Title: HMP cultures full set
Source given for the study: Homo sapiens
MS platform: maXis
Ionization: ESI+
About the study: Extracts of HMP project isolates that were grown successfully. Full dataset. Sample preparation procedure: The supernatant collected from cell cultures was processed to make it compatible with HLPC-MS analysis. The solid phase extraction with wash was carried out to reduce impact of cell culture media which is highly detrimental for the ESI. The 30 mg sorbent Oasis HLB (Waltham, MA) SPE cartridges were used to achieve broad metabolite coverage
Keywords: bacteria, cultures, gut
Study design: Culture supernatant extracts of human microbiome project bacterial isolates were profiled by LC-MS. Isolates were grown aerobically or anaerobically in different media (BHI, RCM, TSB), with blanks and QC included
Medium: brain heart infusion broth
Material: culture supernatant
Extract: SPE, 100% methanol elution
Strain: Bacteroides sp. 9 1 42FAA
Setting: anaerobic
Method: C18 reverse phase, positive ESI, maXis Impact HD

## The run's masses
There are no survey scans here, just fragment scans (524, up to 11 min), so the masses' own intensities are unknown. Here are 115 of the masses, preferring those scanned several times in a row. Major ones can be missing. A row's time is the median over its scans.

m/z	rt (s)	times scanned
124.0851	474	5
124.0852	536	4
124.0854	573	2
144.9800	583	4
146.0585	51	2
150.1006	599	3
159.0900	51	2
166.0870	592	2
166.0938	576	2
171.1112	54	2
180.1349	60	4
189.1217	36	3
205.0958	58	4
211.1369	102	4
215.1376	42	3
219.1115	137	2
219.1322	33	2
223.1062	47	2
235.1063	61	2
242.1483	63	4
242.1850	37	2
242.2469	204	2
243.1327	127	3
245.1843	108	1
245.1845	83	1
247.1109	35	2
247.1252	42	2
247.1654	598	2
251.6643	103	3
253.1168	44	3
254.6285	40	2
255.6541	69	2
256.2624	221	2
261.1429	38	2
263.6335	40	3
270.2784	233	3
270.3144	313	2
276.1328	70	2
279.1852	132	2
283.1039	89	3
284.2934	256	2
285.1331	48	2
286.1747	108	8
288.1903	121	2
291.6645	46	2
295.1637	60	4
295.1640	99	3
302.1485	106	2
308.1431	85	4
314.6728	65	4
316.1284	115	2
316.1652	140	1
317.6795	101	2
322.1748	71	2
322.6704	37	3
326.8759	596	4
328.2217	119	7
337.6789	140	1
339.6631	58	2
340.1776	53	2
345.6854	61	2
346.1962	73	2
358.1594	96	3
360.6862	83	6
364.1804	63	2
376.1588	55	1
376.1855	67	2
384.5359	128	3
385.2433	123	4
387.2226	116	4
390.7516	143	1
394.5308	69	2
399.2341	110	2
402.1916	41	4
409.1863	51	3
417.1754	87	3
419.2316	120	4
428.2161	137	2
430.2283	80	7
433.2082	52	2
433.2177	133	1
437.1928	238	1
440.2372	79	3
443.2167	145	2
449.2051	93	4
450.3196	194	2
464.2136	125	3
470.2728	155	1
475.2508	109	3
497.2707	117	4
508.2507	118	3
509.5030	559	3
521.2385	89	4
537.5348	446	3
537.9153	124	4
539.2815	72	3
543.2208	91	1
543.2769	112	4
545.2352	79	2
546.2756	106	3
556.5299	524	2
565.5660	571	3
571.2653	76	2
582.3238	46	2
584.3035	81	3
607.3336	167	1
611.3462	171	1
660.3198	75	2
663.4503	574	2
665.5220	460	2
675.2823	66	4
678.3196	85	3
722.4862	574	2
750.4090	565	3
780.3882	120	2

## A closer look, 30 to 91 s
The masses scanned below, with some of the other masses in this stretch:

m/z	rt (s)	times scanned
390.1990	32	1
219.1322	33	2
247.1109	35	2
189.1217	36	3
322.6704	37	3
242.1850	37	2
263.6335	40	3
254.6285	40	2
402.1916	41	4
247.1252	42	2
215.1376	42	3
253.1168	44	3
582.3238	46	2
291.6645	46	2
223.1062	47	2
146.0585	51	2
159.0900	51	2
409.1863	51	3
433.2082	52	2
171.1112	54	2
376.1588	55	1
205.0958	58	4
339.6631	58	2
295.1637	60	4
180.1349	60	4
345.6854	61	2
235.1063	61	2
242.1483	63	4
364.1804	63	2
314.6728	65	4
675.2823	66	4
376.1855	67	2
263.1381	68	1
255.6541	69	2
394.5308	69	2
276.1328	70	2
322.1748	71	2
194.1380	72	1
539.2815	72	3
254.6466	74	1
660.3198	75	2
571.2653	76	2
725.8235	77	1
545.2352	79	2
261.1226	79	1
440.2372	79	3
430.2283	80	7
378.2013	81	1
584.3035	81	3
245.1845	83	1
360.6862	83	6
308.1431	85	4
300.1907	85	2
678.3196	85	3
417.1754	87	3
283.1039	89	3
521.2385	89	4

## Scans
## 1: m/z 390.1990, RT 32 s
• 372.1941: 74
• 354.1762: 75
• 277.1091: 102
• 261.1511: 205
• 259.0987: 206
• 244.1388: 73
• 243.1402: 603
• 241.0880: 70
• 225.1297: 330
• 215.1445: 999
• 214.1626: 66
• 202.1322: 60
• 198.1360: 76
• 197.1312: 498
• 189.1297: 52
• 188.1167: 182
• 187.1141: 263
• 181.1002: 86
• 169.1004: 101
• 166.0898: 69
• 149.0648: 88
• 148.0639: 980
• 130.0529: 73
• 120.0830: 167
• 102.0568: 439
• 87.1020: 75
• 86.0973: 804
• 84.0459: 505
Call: Small ions: 169.1004 C13H13+, 86.0973 C5H12N+. Commonly read as 86.0973 (leucine or isoleucine immonium), though other structures fit.

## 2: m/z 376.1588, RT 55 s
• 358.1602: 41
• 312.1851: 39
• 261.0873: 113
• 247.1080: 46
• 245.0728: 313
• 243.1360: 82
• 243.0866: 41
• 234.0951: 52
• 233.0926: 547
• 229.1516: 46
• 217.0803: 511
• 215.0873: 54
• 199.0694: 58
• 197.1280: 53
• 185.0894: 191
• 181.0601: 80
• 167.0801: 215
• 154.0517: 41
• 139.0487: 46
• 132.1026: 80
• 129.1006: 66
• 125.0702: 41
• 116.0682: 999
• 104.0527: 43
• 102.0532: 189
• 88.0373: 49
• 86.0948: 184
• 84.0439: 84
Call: Small ions: 132.1026 C6H14NO2+, 84.0439 C4H6NO+.

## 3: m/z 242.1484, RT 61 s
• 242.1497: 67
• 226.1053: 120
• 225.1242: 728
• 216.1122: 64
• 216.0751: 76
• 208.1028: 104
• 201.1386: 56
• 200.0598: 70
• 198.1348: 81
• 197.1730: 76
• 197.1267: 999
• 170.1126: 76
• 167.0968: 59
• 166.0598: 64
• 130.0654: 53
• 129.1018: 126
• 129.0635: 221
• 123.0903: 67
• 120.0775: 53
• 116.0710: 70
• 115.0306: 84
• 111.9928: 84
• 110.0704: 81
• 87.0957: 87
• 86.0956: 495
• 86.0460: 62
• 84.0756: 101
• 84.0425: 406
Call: Tentatively CC(C)CC1NC(=O)C(CCC(N)=O)NC1=O or a related isomer (C11H19N3O3, [M+H]+). This scan alone may not settle the call.
Peak formulas, by exact mass: m/z 86.0956 C5H12N+; m/z 110.0704 C5H8N3+; m/z 116.0710 C5H10NO2+; m/z 123.0903 C7H11N2+; m/z 129.1018 C6H13N2O+; m/z 197.1267 C10H17N2O2+ (loss of CH3NO); m/z 225.1242 C11H17N2O3+ (loss of NH3); m/z 242.1497 C11H20N3O3+ precursor

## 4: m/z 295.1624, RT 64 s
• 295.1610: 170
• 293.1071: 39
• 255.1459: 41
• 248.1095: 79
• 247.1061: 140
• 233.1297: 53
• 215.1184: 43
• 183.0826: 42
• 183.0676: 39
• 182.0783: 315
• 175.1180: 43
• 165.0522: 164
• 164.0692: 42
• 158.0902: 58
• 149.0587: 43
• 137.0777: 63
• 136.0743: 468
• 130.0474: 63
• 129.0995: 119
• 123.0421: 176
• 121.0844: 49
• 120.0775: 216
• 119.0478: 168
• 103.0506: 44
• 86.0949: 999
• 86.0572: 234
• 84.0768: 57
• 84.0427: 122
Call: Best ion formula, uncertain: C13H24N2NaO4+. Another ion of the same compound would help confirm this.
Peak formulas, by exact mass: m/z 84.0427 C2H7NNaO+; m/z 119.0478 C8H7O+; m/z 121.0844 C5H13O3+; m/z 123.0421 C5H8NaO2+; m/z 130.0474 C3H9NNaO3+; m/z 136.0743 C8H10NO+; m/z 149.0587 C9H9O2+; m/z 165.0522 C7H10NaO3+; m/z 182.0783 C7H13NNaO3+; m/z 295.1610 C13H24N2NaO4+ precursor

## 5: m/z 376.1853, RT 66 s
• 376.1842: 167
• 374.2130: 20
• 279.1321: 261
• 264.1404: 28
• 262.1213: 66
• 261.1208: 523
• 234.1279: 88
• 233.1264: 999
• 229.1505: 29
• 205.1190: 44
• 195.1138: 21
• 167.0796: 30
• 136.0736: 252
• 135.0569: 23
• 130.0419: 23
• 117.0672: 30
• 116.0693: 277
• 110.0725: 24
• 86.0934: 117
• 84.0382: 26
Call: Likely Pro-Tyr-Pro, O=C(NC(Cc1ccc(O)cc1)C(=O)N1CCCC1C(=O)O)C1CCCN1 or a close isomer (C19H25N3O5, [M+H]+).
Peak formulas, by exact mass: m/z 116.0693 C5H10NO2+; m/z 205.1190 C8H17N2O4+; m/z 233.1264 C13H17N2O2+; m/z 261.1208 C14H17N2O3+; m/z 279.1321 C14H19N2O4+ (loss of C5H7NO); m/z 376.1842 C19H26N3O5+ precursor

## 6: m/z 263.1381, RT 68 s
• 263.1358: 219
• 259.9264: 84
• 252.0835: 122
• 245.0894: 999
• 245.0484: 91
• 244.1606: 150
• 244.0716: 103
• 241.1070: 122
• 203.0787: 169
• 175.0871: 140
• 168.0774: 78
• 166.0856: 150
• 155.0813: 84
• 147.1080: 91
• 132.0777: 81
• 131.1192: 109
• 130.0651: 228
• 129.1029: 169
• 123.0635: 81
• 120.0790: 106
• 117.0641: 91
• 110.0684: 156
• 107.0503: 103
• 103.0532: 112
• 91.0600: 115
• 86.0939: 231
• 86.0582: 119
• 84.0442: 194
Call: Best ion formula, uncertain: C14H19N2O3+. This scan alone may not settle the call. Some main peaks are unassigned, so the spectrum may be mixed.

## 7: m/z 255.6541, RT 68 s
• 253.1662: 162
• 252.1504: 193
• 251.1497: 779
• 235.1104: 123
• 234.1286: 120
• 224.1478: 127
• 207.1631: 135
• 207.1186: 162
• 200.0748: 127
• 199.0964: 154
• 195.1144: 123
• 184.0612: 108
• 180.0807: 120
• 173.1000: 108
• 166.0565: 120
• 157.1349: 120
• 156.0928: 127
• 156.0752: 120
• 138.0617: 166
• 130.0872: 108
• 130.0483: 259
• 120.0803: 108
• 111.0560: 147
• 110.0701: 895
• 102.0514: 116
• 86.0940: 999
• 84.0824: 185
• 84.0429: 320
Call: No confident match or formula.

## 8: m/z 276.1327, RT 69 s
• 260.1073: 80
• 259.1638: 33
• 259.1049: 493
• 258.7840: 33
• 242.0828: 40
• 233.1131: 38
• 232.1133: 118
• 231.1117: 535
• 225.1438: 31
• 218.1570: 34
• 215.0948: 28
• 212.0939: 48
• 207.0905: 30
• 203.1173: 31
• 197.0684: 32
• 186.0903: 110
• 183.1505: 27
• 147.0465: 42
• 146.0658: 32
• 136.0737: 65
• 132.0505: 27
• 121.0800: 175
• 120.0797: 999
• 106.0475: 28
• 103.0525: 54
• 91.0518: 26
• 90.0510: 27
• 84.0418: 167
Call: C14H18N3O3+; most likely C14H17N3O3 as [M+H]+. No structure assigned. This scan alone may not settle the call.
Peak formulas, by exact mass: m/z 186.0903 C12H12NO+ (loss of C2H6N2O2); m/z 231.1117 C13H15N2O2+ (loss of CH3NO)

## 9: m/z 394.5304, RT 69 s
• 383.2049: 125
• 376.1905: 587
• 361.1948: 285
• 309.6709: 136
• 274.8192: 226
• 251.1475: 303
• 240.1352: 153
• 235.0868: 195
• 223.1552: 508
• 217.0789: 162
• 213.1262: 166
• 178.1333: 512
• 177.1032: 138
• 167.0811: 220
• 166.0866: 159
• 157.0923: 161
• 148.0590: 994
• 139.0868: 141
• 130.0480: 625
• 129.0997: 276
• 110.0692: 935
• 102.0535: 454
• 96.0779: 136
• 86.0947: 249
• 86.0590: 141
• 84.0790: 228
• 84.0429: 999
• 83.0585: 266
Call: Small ions: 139.0868 C7H11N2O+, 102.0535 C4H8NO2+, 86.0590 C4H8NO+.

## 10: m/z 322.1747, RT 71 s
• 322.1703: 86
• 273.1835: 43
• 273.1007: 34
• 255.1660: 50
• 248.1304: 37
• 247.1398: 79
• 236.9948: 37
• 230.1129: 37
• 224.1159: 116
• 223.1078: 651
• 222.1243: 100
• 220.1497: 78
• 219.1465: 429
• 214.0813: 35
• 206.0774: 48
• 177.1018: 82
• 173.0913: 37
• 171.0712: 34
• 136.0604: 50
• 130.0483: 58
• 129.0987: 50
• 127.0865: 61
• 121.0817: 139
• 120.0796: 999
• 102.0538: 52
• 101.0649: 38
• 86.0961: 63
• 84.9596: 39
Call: Likely Val-Phe-Gly, CC(C)C(N)C(=O)NC(Cc1ccccc1)C(=O)NCC(=O)O or a close isomer (C16H23N3O4, [M+H]+). Class: Polypeptides.
Peak formulas, by exact mass: m/z 86.0961 C5H12N+; m/z 102.0538 C4H8NO2+; m/z 127.0865 C6H11N2O+; m/z 130.0483 C5H8NO3+; m/z 136.0604 C4H10NO4+; m/z 177.1018 C10H13N2O+; m/z 223.1078 C11H15N2O3+ (loss of C5H9NO); m/z 224.1159 C14H14N3+

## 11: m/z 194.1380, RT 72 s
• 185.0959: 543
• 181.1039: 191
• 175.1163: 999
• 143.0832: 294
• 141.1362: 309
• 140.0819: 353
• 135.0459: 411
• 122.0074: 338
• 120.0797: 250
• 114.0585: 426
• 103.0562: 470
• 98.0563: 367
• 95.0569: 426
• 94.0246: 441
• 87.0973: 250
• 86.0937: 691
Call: Best ion formula, uncertain: C8H20NO4+. This scan alone may not settle the call. Some main peaks are unassigned, so the spectrum may be mixed.

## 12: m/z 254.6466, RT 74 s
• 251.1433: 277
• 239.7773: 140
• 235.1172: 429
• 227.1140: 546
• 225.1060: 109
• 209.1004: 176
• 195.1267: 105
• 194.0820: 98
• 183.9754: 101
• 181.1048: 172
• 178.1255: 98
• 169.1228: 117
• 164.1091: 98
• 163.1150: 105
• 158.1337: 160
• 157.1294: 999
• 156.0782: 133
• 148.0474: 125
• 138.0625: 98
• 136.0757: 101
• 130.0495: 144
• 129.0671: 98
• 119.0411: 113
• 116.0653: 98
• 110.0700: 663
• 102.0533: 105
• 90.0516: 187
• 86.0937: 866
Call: Unassigned.

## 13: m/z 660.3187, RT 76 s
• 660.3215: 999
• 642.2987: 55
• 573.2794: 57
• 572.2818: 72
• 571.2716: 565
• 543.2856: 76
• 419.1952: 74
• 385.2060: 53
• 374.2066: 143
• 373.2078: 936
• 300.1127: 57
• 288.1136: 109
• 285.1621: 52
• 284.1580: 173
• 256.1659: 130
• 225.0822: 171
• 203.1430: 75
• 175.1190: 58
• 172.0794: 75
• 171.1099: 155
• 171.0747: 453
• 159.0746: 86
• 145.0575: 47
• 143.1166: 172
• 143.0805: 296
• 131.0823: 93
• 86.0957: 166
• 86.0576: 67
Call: Best ion formula, uncertain: C27H46N7O12+.
Peak formulas, by exact mass: m/z 86.0957 C5H12N+; m/z 131.0823 C5H11N2O2+; m/z 143.0805 C6H11N2O2+; m/z 143.1166 C7H15N2O+; m/z 175.1190 C6H15N4O2+; m/z 203.1430 C14H19O+; m/z 225.0822 C5H13N4O6+; m/z 256.1659 C12H22N3O3+; m/z 374.2066 C20H28N3O4+; m/z 571.2716 C24H39N6O10+ (loss of C3H7NO2); m/z 573.2794 C25H41N4O11+ (loss of C2H5N3O); m/z 660.3215 C27H46N7O12+ precursor

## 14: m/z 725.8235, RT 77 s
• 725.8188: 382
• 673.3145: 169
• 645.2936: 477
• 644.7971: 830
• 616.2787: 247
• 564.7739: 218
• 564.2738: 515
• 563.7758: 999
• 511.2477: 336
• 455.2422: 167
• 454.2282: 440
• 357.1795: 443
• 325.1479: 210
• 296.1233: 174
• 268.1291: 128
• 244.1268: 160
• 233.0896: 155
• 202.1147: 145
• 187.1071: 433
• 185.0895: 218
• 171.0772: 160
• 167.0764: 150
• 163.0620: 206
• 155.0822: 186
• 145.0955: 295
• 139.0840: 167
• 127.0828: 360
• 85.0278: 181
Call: Small ions: 145.0955 C6H13N2O2+, 85.0278 C4H5O2+.

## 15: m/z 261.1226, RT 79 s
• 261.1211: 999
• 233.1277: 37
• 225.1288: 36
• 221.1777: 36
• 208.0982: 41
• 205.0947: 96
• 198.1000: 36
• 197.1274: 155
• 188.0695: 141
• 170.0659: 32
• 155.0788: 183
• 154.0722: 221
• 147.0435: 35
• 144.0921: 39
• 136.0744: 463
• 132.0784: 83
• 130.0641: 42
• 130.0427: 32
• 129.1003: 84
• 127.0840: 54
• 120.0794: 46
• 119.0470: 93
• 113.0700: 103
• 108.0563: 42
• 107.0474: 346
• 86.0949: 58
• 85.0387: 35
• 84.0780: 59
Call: Likely cyclo(tyrosyl-prolyl), O=C1NC(Cc2ccc(O)cc2)C(=O)N2CCCC12 or a close isomer (C14H16N2O3, [M+H]+).

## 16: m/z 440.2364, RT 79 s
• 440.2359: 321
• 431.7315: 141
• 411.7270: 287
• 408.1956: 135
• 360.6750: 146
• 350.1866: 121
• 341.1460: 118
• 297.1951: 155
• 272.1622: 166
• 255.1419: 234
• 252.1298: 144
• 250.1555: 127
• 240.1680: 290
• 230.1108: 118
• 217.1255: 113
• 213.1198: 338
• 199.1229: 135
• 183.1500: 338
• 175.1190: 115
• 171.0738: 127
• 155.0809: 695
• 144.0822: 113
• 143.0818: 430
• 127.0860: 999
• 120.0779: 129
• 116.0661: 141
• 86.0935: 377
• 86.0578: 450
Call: Best ion formula, uncertain: C25H34N3O2S+. This scan alone may not settle the call.
Peak formulas, by exact mass: m/z 127.0860 C6H11N2O+; m/z 143.0818 C6H11N2O2+; m/z 155.0809 C7H11N2O2+; m/z 183.1500 C10H19N2O+; m/z 199.1229 C13H15N2+; m/z 217.1255 C11H21O2S+; m/z 230.1108 C15H18S+•; m/z 250.1555 C13H20N3O2+; m/z 252.1298 C13H20N2OS+•; m/z 255.1419 C14H23O2S+; m/z 272.1622 C17H22NO2+; m/z 297.1951 C19H25N2O+; m/z 341.1460 C20H23NO2S+•; m/z 440.2359 C25H34N3O2S+ precursor

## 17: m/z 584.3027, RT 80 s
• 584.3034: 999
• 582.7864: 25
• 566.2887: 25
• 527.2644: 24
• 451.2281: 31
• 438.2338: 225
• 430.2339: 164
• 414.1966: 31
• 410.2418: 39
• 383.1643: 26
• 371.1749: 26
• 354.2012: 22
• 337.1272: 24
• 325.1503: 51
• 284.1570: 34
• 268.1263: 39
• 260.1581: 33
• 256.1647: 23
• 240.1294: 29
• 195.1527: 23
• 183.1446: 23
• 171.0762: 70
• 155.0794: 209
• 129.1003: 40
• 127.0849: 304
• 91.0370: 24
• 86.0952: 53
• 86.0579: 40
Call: C25H42N7O9+; most likely C25H41N7O9 as [M+H]+. No structure assigned.
Peak formulas, by exact mass: m/z 86.0952 C5H12N+; m/z 155.0794 C5H9N5O+•; m/z 171.0762 C7H11N2O3+; m/z 240.1294 C6H18N5O5+; m/z 256.1647 C12H22N3O3+; m/z 337.1272 C17H21O7+; m/z 354.2012 C17H28N3O5+; m/z 371.1749 C12H27N4O9+; m/z 383.1643 C15H23N6O6+; m/z 414.1966 C17H28N5O7+; m/z 430.2339 C23H32N3O5+; m/z 438.2338 C20H32N5O6+; m/z 566.2887 C25H40N7O8+ (loss of H2O); m/z 584.3034 C25H42N7O9+ precursor

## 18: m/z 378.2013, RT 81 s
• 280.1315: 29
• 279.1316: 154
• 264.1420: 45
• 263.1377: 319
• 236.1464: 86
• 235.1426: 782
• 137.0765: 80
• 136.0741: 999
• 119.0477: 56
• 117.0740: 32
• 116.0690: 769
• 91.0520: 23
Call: Likely Tyr-Val-Pro, CC(C)C(NC(=O)C(N)Cc1ccc(O)cc1)C(=O)N1CCCC1C(=O)O or a close isomer (C19H27N3O5, [M+H]+). Class: Carboxylic acids and derivatives.
Peak formulas, by exact mass: m/z 136.0741 C8H10NO+; m/z 235.1426 C13H19N2O2+; m/z 263.1377 C14H19N2O3+; m/z 279.1316 C14H19N2O4+ (loss of C5H9NO)

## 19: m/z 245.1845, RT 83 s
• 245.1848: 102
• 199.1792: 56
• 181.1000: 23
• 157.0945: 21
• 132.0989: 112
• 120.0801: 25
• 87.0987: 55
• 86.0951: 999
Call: C12H25N2O3+; most likely C12H24N2O3 as [M+H]+. No structure assigned. Class: Carboxylic acids and derivatives. This scan alone may not settle the call.
Peak formulas, by exact mass: m/z 86.0951 C5H12N+; m/z 199.1792 C11H23N2O+ (loss of CH2O2); m/z 245.1848 C12H25N2O3+ precursor
Structure candidates for C12H24N2O3 [M+H]+, most likely first: Leucylleucine, CC(C)CC(N)C(=O)NC(CC(C)C)C(=O)O (0.20); H-Leu-Ile-OH, CCC(C)C(NC(=O)C(N)CC(C)C)C(=O)O (0.06); H-Ile-Leu-OH, CCC(C)C(N)C(=O)NC(CC(C)C)C(=O)O (0.03); something else (0.71)

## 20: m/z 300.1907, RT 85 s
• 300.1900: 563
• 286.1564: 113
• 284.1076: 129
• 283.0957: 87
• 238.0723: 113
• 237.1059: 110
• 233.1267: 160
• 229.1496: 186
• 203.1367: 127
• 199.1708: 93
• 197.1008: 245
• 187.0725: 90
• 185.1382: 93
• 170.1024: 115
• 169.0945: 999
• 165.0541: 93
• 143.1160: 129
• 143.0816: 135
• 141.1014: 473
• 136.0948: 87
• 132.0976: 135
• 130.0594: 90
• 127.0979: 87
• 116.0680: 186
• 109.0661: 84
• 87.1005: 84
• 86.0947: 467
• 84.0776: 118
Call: Best ion formula, uncertain: C14H26N3O4+. This scan alone may not settle the call. Some main peaks are unassigned, so the spectrum may be mixed.

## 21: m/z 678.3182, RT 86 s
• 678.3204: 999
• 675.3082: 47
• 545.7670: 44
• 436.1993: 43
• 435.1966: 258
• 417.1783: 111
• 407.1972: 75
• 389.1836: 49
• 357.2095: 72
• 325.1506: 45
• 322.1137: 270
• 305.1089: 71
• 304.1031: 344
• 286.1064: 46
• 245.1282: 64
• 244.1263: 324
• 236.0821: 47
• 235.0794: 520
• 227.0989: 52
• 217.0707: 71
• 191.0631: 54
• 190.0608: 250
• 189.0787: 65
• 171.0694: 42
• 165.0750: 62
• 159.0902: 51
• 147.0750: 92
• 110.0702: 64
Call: Best ion formula, uncertain: C29H44N9O10+.
Peak formulas, by exact mass: m/z 110.0702 C5H8N3+; m/z 159.0902 C10H11N2+; m/z 165.0750 C6H13O5+; m/z 189.0787 C11H11NO2+•; m/z 190.0608 C9H8N3O2+; m/z 417.1783 C20H25N4O6+; m/z 678.3204 C29H44N9O10+ precursor

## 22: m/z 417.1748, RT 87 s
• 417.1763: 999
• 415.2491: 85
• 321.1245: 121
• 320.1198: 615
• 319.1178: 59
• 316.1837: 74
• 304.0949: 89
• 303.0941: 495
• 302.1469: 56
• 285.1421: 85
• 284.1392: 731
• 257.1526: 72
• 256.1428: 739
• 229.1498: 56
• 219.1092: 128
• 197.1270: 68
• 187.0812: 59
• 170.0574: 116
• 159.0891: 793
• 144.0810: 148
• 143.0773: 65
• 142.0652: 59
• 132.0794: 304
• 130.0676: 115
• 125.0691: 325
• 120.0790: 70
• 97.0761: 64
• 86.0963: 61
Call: Likely O=C(O)CC(NC(=O)C(Cc1c[nH]c2ccccc12)NC(=O)C1CCCN1)C(=O)O or a close isomer (C20H24N4O6, [M+H]+).
Peak formulas, by exact mass: m/z 86.0963 C5H12N+; m/z 97.0761 C5H9N2+; m/z 132.0794 C9H10N+; m/z 142.0652 C10H8N+; m/z 144.0810 C10H10N+; m/z 187.0812 C6H11N4O3+; m/z 197.1270 C10H17N2O2+; m/z 219.1092 C7H15N4O4+; m/z 256.1428 C15H18N3O+; m/z 257.1526 C17H21O2+; m/z 284.1392 C16H18N3O2+; m/z 417.1763 C20H25N4O6+ precursor

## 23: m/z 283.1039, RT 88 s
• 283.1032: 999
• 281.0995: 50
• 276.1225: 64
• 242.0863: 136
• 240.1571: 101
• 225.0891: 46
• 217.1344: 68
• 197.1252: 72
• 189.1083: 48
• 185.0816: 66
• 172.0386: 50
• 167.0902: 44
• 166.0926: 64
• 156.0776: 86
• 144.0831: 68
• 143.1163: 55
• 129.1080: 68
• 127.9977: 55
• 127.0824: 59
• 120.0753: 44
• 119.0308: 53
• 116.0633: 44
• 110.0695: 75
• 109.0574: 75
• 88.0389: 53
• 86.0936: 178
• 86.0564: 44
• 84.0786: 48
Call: The ion is C14H16N2NaO3+. Another ion of the same compound would help confirm this.

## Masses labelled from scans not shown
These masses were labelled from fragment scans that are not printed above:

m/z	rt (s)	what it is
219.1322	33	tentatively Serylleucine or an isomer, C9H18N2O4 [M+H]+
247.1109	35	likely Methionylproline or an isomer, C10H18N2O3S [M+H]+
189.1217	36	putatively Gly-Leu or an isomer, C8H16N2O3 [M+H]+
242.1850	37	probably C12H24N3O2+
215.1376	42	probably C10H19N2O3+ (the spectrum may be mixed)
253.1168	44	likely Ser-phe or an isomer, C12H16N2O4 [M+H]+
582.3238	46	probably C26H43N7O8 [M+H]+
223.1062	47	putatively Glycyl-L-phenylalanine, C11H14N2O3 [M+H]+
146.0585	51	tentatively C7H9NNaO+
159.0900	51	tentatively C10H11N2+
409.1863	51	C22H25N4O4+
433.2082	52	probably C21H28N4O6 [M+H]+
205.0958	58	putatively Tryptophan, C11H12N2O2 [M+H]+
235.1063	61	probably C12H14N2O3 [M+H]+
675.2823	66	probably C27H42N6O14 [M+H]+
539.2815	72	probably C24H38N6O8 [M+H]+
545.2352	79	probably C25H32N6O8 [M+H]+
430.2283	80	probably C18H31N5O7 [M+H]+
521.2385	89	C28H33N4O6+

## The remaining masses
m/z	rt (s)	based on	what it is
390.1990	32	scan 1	not assigned
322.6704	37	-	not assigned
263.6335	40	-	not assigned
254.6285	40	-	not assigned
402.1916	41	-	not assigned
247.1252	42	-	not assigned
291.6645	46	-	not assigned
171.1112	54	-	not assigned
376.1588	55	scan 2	not assigned
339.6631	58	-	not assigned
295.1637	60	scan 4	tentatively C13H24N2NaO4+
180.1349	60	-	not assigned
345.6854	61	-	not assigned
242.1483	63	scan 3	tentatively CC(C)CC1NC(=O)C(CCC(N)=O)NC1=O or an isomer, C11H19N3O3 [M+H]+
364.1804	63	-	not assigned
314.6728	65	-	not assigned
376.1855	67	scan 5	likely Pro-Tyr-Pro or an isomer, C19H25N3O5 [M+H]+
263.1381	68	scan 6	tentatively C14H19N2O3+ (the spectrum may be mixed)
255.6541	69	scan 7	not assigned
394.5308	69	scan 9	not assigned
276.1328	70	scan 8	probably C14H17N3O3 [M+H]+
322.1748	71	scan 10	likely Val-Phe-Gly or an isomer, C16H23N3O4 [M+H]+
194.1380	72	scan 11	tentatively C8H20NO4+ (the spectrum may be mixed)
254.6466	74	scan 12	not assigned
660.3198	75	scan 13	tentatively C27H46N7O12+
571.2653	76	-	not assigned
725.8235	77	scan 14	not assigned
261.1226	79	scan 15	likely cyclo(tyrosyl-prolyl) or an isomer, C14H16N2O3 [M+H]+
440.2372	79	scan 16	tentatively C25H34N3O2S+
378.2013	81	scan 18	likely Tyr-Val-Pro or an isomer, C19H27N3O5 [M+H]+
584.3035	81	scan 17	probably C25H41N7O9 [M+H]+
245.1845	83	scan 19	probably C12H24N2O3 [M+H]+
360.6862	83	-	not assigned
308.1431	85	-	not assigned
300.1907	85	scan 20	tentatively C14H26N3O4+ (the spectrum may be mixed)
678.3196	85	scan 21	tentatively C29H44N9O10+
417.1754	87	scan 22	likely O=C(O)CC(NC(=O)C(Cc1c[nH]c2ccccc12)NC(=O)C1CCCN1)C(=O)O or an isomer, C20H24N4O6 [M+H]+
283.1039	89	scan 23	probably C14H16N2NaO3+